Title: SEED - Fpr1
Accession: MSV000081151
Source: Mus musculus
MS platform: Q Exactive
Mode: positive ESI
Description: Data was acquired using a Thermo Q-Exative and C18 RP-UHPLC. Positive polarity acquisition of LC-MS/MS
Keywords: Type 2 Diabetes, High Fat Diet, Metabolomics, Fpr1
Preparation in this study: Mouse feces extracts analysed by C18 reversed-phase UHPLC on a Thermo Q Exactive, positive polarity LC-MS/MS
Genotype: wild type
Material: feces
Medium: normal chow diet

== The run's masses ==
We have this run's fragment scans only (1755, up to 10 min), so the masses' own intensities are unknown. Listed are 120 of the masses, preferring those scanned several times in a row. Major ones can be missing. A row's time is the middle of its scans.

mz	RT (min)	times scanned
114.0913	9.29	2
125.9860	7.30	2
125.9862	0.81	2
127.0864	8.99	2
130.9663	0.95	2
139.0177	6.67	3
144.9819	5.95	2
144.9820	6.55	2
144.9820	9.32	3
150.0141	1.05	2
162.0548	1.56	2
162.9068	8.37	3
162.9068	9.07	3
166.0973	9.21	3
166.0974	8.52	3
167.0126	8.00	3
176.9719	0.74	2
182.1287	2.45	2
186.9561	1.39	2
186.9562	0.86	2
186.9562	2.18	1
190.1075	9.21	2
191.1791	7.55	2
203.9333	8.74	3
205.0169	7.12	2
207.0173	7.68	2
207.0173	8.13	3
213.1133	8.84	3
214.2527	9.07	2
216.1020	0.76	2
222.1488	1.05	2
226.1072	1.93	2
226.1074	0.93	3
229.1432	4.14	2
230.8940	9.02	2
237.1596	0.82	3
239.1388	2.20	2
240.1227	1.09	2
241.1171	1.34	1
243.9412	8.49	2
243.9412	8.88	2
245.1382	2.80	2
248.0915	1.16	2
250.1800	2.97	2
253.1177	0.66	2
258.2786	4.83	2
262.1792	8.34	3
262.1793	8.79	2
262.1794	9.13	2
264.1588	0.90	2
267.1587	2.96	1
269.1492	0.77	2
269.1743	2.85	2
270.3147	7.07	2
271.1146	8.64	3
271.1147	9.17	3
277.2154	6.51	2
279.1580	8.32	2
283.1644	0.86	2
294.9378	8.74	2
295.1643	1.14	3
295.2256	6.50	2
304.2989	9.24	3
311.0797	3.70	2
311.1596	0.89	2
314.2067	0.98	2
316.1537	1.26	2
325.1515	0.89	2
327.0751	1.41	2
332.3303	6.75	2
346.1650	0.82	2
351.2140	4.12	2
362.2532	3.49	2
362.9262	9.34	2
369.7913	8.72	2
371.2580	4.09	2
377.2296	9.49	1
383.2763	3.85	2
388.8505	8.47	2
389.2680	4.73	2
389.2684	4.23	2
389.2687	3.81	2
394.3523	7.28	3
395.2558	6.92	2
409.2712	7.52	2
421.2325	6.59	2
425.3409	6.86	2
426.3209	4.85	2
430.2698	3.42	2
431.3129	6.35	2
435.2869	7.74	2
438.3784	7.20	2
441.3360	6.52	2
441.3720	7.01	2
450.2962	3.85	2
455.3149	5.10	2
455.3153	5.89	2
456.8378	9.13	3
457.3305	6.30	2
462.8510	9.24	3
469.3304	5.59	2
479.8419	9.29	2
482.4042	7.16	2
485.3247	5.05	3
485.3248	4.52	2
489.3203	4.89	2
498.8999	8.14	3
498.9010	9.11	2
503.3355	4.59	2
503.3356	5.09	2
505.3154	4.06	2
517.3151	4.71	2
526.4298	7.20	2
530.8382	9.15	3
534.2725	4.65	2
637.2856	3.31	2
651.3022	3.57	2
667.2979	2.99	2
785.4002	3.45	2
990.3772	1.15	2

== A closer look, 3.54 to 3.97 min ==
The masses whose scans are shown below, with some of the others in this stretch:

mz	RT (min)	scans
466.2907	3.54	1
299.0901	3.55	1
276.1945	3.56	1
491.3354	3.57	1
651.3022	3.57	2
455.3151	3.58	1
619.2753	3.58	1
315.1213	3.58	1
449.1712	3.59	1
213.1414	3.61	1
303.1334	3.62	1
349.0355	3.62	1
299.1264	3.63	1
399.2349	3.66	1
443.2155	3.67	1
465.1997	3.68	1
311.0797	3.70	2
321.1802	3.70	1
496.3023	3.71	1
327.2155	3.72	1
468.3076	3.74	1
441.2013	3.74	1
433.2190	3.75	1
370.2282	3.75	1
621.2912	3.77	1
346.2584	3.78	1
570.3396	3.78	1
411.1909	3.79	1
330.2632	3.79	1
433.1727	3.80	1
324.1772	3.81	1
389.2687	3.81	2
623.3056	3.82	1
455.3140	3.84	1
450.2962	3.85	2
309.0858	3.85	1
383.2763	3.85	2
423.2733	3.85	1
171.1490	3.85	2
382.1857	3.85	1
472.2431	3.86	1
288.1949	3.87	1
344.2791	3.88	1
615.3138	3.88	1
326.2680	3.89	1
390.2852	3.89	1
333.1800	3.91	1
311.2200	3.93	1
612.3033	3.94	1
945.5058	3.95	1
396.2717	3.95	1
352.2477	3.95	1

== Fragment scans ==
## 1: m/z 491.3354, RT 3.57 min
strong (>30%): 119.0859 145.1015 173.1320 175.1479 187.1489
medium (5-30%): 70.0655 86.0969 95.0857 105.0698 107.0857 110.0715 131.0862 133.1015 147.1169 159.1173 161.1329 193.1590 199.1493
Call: By mass alone: 173.1320 C13H17+, 161.1329 C12H17+, 159.1173 C12H15+, 147.1169 C11H15+, 145.1015 C11H13+, 133.1015 C10H13+, 131.0862 C10H11+, 119.0859 C9H11+, 107.0857 C8H11+, 105.0698 C8H9+, 95.0857 C7H11+, 86.0969 C5H12N+, 70.0655 C4H8N+.

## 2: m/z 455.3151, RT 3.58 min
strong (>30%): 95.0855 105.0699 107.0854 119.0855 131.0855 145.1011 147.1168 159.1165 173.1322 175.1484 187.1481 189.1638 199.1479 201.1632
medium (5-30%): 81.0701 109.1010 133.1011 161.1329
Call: By mass alone: 173.1322 C13H17+, 161.1329 C12H17+, 159.1165 C12H15+, 147.1168 C11H15+, 145.1011 C11H13+, 133.1011 C10H13+, 131.0855 C10H11+, 119.0855 C9H11+, 109.1010 C8H13+, 107.0854 C8H11+, 105.0699 C8H9+, 95.0855 C7H11+, 81.0701 C6H9+.

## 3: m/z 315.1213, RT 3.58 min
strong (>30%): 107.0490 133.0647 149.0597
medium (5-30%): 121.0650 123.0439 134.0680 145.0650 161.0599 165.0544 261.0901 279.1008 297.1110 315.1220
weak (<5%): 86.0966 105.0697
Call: C18H19O5+; most likely C18H18O5 as [M+H]+. No structure assigned. Confidence 0.97. Class: Furanoid lignans.
Structure candidates for C18H18O5 [M+H]+, most likely first:
5-Hydroxyenterolactone, O=C1OCC(Cc2cccc(O)c2)C1Cc1cc(O)cc(O)c1 (26%)
4'-Hydroxyenterolactone, O=C1OCC(Cc2ccc(O)c(O)c2)C1Cc1cccc(O)c1 (10%)
4-Hydroxyenterolactone, O=C1OCC(Cc2cccc(O)c2)C1Cc1ccc(O)c(O)c1 (8%)
6'-Hydroxyenterolactone, O=C1OCC(Cc2cc(O)ccc2O)C1Cc1cccc(O)c1 (4%)
6-Hydroxyenterolactone, O=C1OCC(Cc2cccc(O)c2)C1Cc1cc(O)ccc1O (4%)
something else (48%)
Fragment ions:
105.0697: C8H9+
107.0490: C7H7O+
121.0650: C8H9O+ (loss of C10H10O4)
123.0439: C7H7O2+ (loss of C11H12O3)
133.0647: C9H9O+ (loss of C9H10O4)
145.0650: C10H9O+ (loss of C8H10O4)
149.0597: C9H9O2+ (loss of C9H10O3)
161.0599: C10H9O2+ (loss of C8H10O3)
165.0544: C9H9O3+ (loss of C9H10O2)
261.0901: C18H13O2+ (loss of 3 H2O)
279.1008: C18H15O3+ (loss of 2 H2O)
297.1110: C18H17O4+ (loss of H2O)
315.1220: C18H19O5+ (precursor)

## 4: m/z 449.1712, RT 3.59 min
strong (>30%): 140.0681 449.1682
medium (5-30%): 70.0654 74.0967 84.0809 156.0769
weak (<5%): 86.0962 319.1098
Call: By mass alone: 84.0809 C5H10N+, 74.0967 C4H12N+, 70.0654 C4H8N+.

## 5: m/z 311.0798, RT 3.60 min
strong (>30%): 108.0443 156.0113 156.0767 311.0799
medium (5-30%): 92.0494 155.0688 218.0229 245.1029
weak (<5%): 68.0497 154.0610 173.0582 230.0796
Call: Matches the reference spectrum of Sulfadimethoxine. Formula C12H14N4O4S, ion [M+H]+, structure COc1cc(NS(=O)(=O)c2ccc(N)cc2)nc(OC)n1. The isomer Sulfadoxine (COc1ncnc(NS(=O)(=O)c2ccc(N)cc2)c1OC) fits about as well. Compound class: Benzenoids / Benzene and substituted derivatives.
Fragment ions:
92.0494: C6H6N+
108.0443: C6H6NO+
154.0610: C6H8N3O2+ (loss of C6H7NO2S)
156.0113: C6H6NO2S+ (loss of C6H9N3O2)
156.0767: C6H10N3O2+ (loss of C6H5NO2S)
218.0229: C6H8N3O4S+ (loss of C6H7N)
245.1029: C12H13N4O2+ (loss of H2O2S)
311.0799: C12H15N4O4S+ (precursor)

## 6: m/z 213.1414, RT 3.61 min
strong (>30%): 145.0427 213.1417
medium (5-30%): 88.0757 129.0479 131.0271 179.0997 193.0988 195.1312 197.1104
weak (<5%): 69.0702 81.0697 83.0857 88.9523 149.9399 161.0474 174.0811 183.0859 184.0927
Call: Losses from the precursor: H2O to 195.1312. By mass alone: 83.0857 C6H11+, 81.0697 C6H9+, 69.0702 C5H9+.

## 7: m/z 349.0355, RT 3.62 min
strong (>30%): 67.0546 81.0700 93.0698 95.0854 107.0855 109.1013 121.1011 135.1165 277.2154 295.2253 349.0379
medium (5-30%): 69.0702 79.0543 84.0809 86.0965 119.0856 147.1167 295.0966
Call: Elutes with scan 5, and together they fit one molecule, C12H14N4O4S, as [M+H]+ there and [M+K]+ here. Without that clue: By mass alone: 147.1167 C11H15+, 135.1165 C10H15+, 121.1011 C9H13+, 119.0856 C9H11+, 109.1013 C8H13+, 107.0855 C8H11+, 95.0854 C7H11+, 93.0698 C7H9+, 86.0965 C5H12N+, 84.0809 C5H10N+, 81.0700 C6H9+, 79.0543 C6H7+, 69.0702 C5H9+, 67.0546 C5H7+.

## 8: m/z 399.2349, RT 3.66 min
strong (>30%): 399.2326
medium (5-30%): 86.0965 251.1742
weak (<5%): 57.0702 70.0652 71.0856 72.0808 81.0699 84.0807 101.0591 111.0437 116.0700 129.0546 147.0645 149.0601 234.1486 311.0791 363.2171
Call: By mass alone: 116.0700 C5H10NO2+, 86.0965 C5H12N+, 84.0807 C5H10N+, 81.0699 C6H9+, 72.0808 C4H10N+, 71.0856 C5H11+, 70.0652 C4H8N+, 57.0702 C4H9+.

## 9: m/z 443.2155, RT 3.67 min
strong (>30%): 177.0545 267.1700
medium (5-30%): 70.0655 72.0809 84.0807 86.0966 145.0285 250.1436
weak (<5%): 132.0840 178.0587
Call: Ion formula C24H31N2O6+; adduct and structure open. Confidence 0.95. Class: Cinnamic acids and derivatives.
Fragment ions:
70.0655: C4H8N+
72.0809: C4H10N+
84.0807: C5H10N+
86.0966: C5H12N+
145.0285: C9H5O2+
177.0545: C10H9O3+
250.1436: C14H20NO3+ (loss of C10H11NO3)
267.1700: C14H23N2O3+ (loss of C10H8O3)

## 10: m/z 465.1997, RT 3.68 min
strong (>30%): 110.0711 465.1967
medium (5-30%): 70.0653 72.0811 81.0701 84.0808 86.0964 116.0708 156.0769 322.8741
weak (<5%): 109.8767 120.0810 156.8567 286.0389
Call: C24H30N2NaO6+; most likely C24H30N2O6 as [M+Na]+. No structure assigned. Confidence 0.86. Class: Cinnamic acids and derivatives. This ion alone may not settle the call.
Fragment ions:
70.0653: C4H8N+
72.0811: C4H10N+
81.0701: C6H9+
84.0808: C5H10N+
86.0964: C5H12N+
116.0708: C5H10NO2+
120.0810: C8H10N+
465.1967: C24H30N2NaO6+ (precursor)

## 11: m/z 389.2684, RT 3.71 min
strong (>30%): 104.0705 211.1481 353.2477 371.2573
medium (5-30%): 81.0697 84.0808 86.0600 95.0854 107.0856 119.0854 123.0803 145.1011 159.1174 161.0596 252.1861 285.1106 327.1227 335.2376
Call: Best ion formula, uncertain: C24H37O4+. Confidence 0.74.
Fragment ions:
81.0697: C6H9+
95.0854: C7H11+
107.0856: C8H11+
119.0854: C9H11+
123.0803: C8H11O+
145.1011: C11H13+
159.1174: C12H15+
161.0596: C10H9O2+
211.1481: C16H19+ (loss of C8H18O4)
252.1861: C19H24+•
335.2376: C24H31O+ (loss of 3 H2O)
353.2477: C24H33O2+ (loss of 2 H2O)
371.2573: C24H35O3+ (loss of H2O)

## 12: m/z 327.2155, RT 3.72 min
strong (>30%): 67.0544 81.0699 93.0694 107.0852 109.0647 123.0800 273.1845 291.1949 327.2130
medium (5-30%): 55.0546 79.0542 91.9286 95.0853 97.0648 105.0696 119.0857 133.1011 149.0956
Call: Losses from the precursor: 2 H2O to 291.1949, 3 H2O to 273.1845. By mass alone: 133.1011 C10H13+, 119.0857 C9H11+, 107.0852 C8H11+, 105.0696 C8H9+, 97.0648 C6H9O+, 95.0853 C7H11+, 93.0694 C7H9+, 81.0699 C6H9+, 79.0542 C6H7+, 67.0544 C5H7+, 55.0546 C4H7+.

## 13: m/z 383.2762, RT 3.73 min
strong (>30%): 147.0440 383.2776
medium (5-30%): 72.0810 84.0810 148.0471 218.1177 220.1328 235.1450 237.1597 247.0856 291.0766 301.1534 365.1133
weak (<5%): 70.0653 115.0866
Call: By mass alone: 84.0810 C5H10N+, 72.0810 C4H10N+.

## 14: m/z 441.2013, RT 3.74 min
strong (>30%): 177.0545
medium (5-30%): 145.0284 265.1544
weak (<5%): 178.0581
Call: Tentative: Diferuloyl putrescine (C24H28N2O6, [M+H]+), COc1cc(C=CC(=O)NCCCCNC(=O)C=Cc2ccc(O)c(OC)c2)ccc1O, or a close isomer. (Benzenoids > Phenols).
Fragment ions:
145.0284: C9H5O2+
177.0545: C10H9O3+
265.1544: C14H21N2O3+ (loss of C10H8O3)

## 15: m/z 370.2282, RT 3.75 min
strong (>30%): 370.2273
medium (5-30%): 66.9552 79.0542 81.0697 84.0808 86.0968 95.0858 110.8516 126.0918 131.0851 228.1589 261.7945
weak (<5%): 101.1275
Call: By mass alone: 131.0851 C10H11+, 126.0918 C7H12NO+, 95.0858 C7H11+, 86.0968 C5H12N+, 84.0808 C5H10N+, 81.0697 C6H9+, 79.0542 C6H7+.

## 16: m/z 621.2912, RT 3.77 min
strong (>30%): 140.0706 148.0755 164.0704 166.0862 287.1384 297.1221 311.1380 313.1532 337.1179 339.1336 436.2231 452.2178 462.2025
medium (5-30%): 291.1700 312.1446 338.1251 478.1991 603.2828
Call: C33H41N4O8+; most likely C33H40N4O8 as [M+H]+. No structure assigned. Confidence 0.98. Class: Tetrapyrroles and derivatives.
Fragment ions:
140.0706: C7H10NO2+
148.0755: C9H10NO+
164.0704: C9H10NO2+
166.0862: C9H12NO2+
287.1384: C16H19N2O3+
291.1700: C16H23N2O3+
297.1221: C17H17N2O3+
311.1380: C18H19N2O3+
312.1446: C15H22NO6+
313.1532: C18H21N2O3+
337.1179: C19H17N2O4+
338.1251: C16H20NO7+
339.1336: C19H19N2O4+
436.2231: C25H30N3O4+ (loss of C8H11NO4)
452.2178: C25H30N3O5+ (loss of C8H11NO3)
462.2025: C26H28N3O5+ (loss of C7H13NO3)
603.2828: C33H39N4O7+ (loss of H2O)

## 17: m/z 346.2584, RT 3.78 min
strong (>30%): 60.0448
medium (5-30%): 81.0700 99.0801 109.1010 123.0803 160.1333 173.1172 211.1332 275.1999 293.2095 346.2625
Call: Ion formula C18H36NO5+; adduct and structure open. A better scan would help confirm this. Confidence 0.94.
Fragment ions:
81.0700: C6H9+
99.0801: C6H11O+
109.1010: C8H13+
123.0803: C8H11O+
160.1333: C8H18NO2+ (loss of C10H18O3)
173.1172: C9H17O3+ (loss of C9H19NO2)
275.1999: C18H27O2+
293.2095: C18H29O3+ (loss of 2 H2O + NH3)
346.2625: C18H36NO5+ (precursor)

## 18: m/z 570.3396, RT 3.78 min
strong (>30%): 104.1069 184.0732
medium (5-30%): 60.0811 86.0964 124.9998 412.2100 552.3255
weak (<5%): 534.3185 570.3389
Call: A weak lead: LPC 18:1;O3, C26H52NO10P, [M+H]+. Confidence 0.95.
Fragment ions:
60.0811: C3H10N+
86.0964: C5H12N+
104.1069: C5H14NO+
124.9998: C2H6O4P+
184.0732: C5H15NO4P+
412.2100: C17H35NO8P+ (loss of C9H18O2)
534.3185: C26H49NO8P+ (loss of 2 H2O)
570.3389: C26H53NO10P+ (precursor)

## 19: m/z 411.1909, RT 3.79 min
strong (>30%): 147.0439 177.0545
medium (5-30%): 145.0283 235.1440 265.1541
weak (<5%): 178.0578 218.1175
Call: Likely COc1cc(C=CC(=O)NCCCCNC(=O)C=Cc2ccc(O)cc2)ccc1O (C23H26N2O5, [M+H]+). Confidence 0.71. Class: Cinnamic acids and derivatives.
Structure candidates for C23H26N2O5 [M+H]+, most likely first:
COc1cc(C=CC(=O)NCCCCNC(=O)C=Cc2ccc(O)cc2)ccc1O (71%)
Coumaroyl feruloylputrescine, COc1cc(C=CC(=O)N(CCCCN)C(=O)C=Cc2ccc(O)cc2)ccc1O (4%)
something else (25%)
Fragment ions:
145.0283: C9H5O2+
147.0439: C9H7O2+ coumaroyl acylium
177.0545: C10H9O3+ feruloyl acylium
218.1175: C13H16NO2+ (piece *CCCCNC(=O)C=Cc1ccc(O)cc1)
235.1440: C13H19N2O2+ (piece *NCCCCNC(=O)C=Cc1ccc(O)cc1)
265.1541: C14H21N2O3+ (loss of C9H6O2)

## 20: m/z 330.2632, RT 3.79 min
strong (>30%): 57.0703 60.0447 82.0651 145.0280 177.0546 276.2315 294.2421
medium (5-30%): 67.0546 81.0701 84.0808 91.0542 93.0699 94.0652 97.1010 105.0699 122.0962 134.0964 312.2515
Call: C18H36NO4+; most likely C18H35NO4 as [M+H]+. No structure assigned. Confidence 0.93.
Fragment ions:
57.0703: C4H9+
60.0447: C2H6NO+
67.0546: C5H7+
81.0701: C6H9+
82.0651: C5H8N+
84.0808: C5H10N+
91.0542: C7H7+
93.0699: C7H9+
94.0652: C6H8N+
97.1010: C7H13+
105.0699: C8H9+
122.0962: C8H12N+
134.0964: C9H12N+
276.2315: C18H30NO+ (loss of 3 H2O)
294.2421: C18H32NO2+ (loss of 2 H2O)
312.2515: C18H34NO3+ (loss of H2O)

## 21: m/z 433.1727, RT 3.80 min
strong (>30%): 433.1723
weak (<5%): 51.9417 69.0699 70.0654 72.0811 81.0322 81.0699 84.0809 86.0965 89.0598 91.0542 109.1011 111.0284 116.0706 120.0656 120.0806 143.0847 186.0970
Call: Elutes with scan 19, and the two masses fit one molecule, C23H26N2O5, as [M+H]+ there and [M+Na]+ here. Tentatively COc1cc(C=CC(=O)NCCCCNC(=O)C=Cc2ccc(O)cc2)ccc1O (C23H26N2O5, [M+Na]+). Confidence 0.66. Class: Cinnamic acids and derivatives. This ion alone may not settle the call.
Fragment ions:
69.0699: C5H9+
70.0654: C4H8N+
72.0811: C4H10N+
81.0699: C6H9+
84.0809: C5H10N+
86.0965: C5H12N+
91.0542: C7H7+
109.1011: C8H13+
111.0284: C2H7O5+
116.0706: C5H10NO2+
120.0656: C4H10NO3+
120.0806: C8H10N+
143.0847: C11H11+
433.1723: C23H26N2NaO5+ (precursor)

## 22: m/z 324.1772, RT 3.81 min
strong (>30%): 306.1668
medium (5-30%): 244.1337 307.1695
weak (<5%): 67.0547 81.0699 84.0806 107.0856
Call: Best ion formula, uncertain: C15H27NNaO5+. Confidence 0.60.
Fragment ions:
67.0547: C5H7+
81.0699: C6H9+
84.0806: C5H10N+
107.0856: C8H11+
306.1668: C15H25NNaO4+ (loss of H2O)

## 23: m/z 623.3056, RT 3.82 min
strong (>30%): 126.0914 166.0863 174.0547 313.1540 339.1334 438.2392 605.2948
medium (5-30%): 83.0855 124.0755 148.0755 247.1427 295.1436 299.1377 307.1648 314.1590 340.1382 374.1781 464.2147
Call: C33H43N4O8+; most likely C33H42N4O8 as [M+H]+. No structure assigned. Confidence 0.92. Class: Tetrapyrroles and derivatives.
Fragment ions:
83.0855: C6H11+
124.0755: C7H10NO+
126.0914: C7H12NO+
148.0755: C9H10NO+
166.0863: C9H12NO2+
174.0547: C10H8NO2+
247.1427: C14H19N2O2+
295.1436: C18H19N2O2+
299.1377: C17H19N2O3+
307.1648: C16H23N2O4+
313.1540: C18H21N2O3+
339.1334: C19H19N2O4+
438.2392: C25H32N3O4+ (loss of C8H11NO4)
464.2147: C23H32N2O8+•
605.2948: C33H41N4O7+ (loss of H2O)

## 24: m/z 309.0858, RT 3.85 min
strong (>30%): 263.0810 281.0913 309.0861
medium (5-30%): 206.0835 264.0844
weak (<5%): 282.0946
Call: Likely Flazin, O=C(O)c1cc2c([nH]c3ccccc32)c(-c2ccc(CO)o2)n1 (C17H12N2O4, [M+H]+). Confidence 0.75.
Structure candidates for C17H12N2O4 [M+H]+, most likely first:
Flazin, O=C(O)c1cc2c([nH]c3ccccc32)c(-c2ccc(CO)o2)n1 (75%)
something else (25%)
Fragment ions:
263.0810: C16H11N2O2+ (loss of CH2O2)
281.0913: C16H13N2O3+ (loss of CO)
309.0861: C17H13N2O4+ (precursor)

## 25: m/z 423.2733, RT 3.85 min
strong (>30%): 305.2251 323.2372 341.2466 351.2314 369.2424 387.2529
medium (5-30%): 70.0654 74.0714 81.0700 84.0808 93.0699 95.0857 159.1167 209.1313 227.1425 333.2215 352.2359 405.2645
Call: Losses from the precursor: H2O to 405.2645, 2 H2O to 387.2529, 3 H2O to 369.2424. By mass alone: 159.1167 C12H15+, 95.0857 C7H11+, 93.0699 C7H9+, 84.0808 C5H10N+, 81.0700 C6H9+, 74.0714 C2H8N3+, 70.0654 C4H8N+.

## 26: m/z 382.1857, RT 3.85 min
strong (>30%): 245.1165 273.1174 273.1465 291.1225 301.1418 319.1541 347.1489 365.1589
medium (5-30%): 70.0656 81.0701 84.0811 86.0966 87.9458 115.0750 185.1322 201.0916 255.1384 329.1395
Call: C19H28NO7+; most likely C19H24O7 as [M+NH4]+. No structure assigned. Confidence 0.98.
Fragment ions:
81.0701: C6H9+
115.0750: C6H11O2+
185.1322: C14H17+ (loss of C5H11NO7)
201.0916: C13H13O2+ (loss of C6H15NO5)
245.1165: C15H17O3+ (loss of C4H11NO4)
255.1384: C17H19O2+
291.1225: C16H19O5+ (loss of C3H9NO2)
301.1418: C18H21O4+
319.1541: C18H23O5+ (loss of CH5NO2)
329.1395: C19H21O5+ (loss of 2 H2O + NH3)
347.1489: C19H23O6+ (loss of H2O + NH3)
365.1589: C19H25O7+ (loss of NH3)

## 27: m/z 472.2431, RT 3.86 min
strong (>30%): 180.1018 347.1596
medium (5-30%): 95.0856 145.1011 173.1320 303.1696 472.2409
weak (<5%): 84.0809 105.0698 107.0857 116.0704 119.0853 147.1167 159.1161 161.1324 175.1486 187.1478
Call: By mass alone: 173.1320 C13H17+, 145.1011 C11H13+, 95.0856 C7H11+. Candidate ion formulas, none certain: C25H34N3O6+ 0.20.

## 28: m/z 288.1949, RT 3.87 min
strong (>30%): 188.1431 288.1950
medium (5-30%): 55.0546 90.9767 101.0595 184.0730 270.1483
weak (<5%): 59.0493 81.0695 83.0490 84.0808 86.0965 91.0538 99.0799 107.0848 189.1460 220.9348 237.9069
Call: By mass alone: 84.0808 C5H10N+, 55.0546 C4H7+.

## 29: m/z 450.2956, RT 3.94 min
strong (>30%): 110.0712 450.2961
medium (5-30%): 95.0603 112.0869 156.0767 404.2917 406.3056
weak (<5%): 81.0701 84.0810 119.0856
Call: C24H40N3O5+; most likely C24H39N3O5 as [M+H]+. No structure assigned. Confidence 0.76. Class: Carboxylic acids and derivatives.
Fragment ions:
81.0701: C6H9+
84.0810: C5H10N+
95.0603: C5H7N2+
110.0712: C5H8N3+
112.0869: C5H10N3+
119.0856: C9H11+
156.0767: C6H10N3O2+
404.2917: C23H38N3O3+ (loss of CH2O2)
406.3056: C23H40N3O3+ (loss of CO2)
450.2961: C24H40N3O5+ (precursor)

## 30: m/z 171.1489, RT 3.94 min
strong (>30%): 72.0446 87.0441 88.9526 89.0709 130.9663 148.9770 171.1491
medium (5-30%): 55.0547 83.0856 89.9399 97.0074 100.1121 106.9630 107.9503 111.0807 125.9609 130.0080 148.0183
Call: C9H19N2O+; most likely C9H18N2O as [M+H]+. No structure assigned. Much of the strong signal is not assigned to this ion.

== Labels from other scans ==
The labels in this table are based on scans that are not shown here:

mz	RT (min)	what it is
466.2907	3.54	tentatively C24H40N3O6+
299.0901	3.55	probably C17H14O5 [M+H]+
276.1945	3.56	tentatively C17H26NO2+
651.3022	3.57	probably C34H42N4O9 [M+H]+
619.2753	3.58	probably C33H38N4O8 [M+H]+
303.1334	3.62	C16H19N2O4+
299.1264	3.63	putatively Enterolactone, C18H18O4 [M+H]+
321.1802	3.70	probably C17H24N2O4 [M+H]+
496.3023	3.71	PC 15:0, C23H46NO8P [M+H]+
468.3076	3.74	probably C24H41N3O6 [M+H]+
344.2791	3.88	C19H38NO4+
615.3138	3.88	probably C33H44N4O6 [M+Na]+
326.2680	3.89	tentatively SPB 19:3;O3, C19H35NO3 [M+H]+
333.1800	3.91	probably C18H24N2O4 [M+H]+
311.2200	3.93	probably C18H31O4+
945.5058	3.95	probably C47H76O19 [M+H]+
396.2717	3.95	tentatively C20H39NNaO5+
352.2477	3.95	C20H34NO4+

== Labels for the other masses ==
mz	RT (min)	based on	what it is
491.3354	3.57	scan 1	unassigned
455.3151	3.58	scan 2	unassigned
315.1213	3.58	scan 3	probably C18H18O5 [M+H]+
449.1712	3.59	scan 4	unassigned
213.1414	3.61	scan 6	unassigned
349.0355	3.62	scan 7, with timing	probably [M+K]+ of the molecule that gives 311.0797 (putatively Sulfadimethoxine or an isomer), often an added standard
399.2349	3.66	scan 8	unassigned
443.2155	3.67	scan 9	C24H31N2O6+
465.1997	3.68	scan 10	probably C24H30N2O6 [M+Na]+
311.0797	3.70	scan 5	putatively Sulfadimethoxine or an isomer, C12H14N4O4S [M+H]+, often an added standard
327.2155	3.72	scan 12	unassigned
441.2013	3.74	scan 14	tentatively Diferuloyl putrescine or an isomer, C24H28N2O6 [M+H]+
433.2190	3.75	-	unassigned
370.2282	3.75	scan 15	unassigned
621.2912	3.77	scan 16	probably C33H40N4O8 [M+H]+
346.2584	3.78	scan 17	probably C18H36NO5+
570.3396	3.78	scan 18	tentatively LPC 18:1;O3, C26H52NO10P [M+H]+
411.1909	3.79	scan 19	likely COc1cc(C=CC(=O)NCCCCNC(=O)C=Cc2ccc(O)cc2)ccc1O, C23H26N2O5 [M+H]+
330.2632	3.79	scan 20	probably C18H35NO4 [M+H]+
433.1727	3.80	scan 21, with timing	probably [M+Na]+ of the molecule that gives 411.1909 (C23H26N2O5)
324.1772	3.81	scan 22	tentatively C15H27NNaO5+
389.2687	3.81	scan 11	tentatively C24H37O4+
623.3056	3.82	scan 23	probably C33H42N4O8 [M+H]+
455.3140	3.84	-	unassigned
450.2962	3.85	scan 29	probably C24H39N3O5 [M+H]+
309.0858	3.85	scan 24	likely Flazin, C17H12N2O4 [M+H]+
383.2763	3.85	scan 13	unassigned
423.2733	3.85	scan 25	unassigned
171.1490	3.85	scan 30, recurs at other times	probably C9H18N2O [M+H]+ (the spectrum may be mixed) (perhaps background, or a peak's tail)
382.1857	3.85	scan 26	probably C19H24O7 [M+NH4]+
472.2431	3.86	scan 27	unassigned
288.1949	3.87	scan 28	unassigned
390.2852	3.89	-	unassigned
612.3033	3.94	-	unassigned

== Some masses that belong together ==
- At 3.70 min, 2 masses probably come from one molecule, putatively Sulfadimethoxine or an isomer (C12H14N4O4S), often an added standard: 311.0797 [M+H]+ and 349.0355 [M+K]+.
- At 3.79 min, 2 masses probably come from one molecule, likely COc1cc(C=CC(=O)NCCCCNC(=O)C=Cc2ccc(O)cc2)ccc1O (C23H26N2O5): 411.1909 [M+H]+ and 433.1727 [M+Na]+.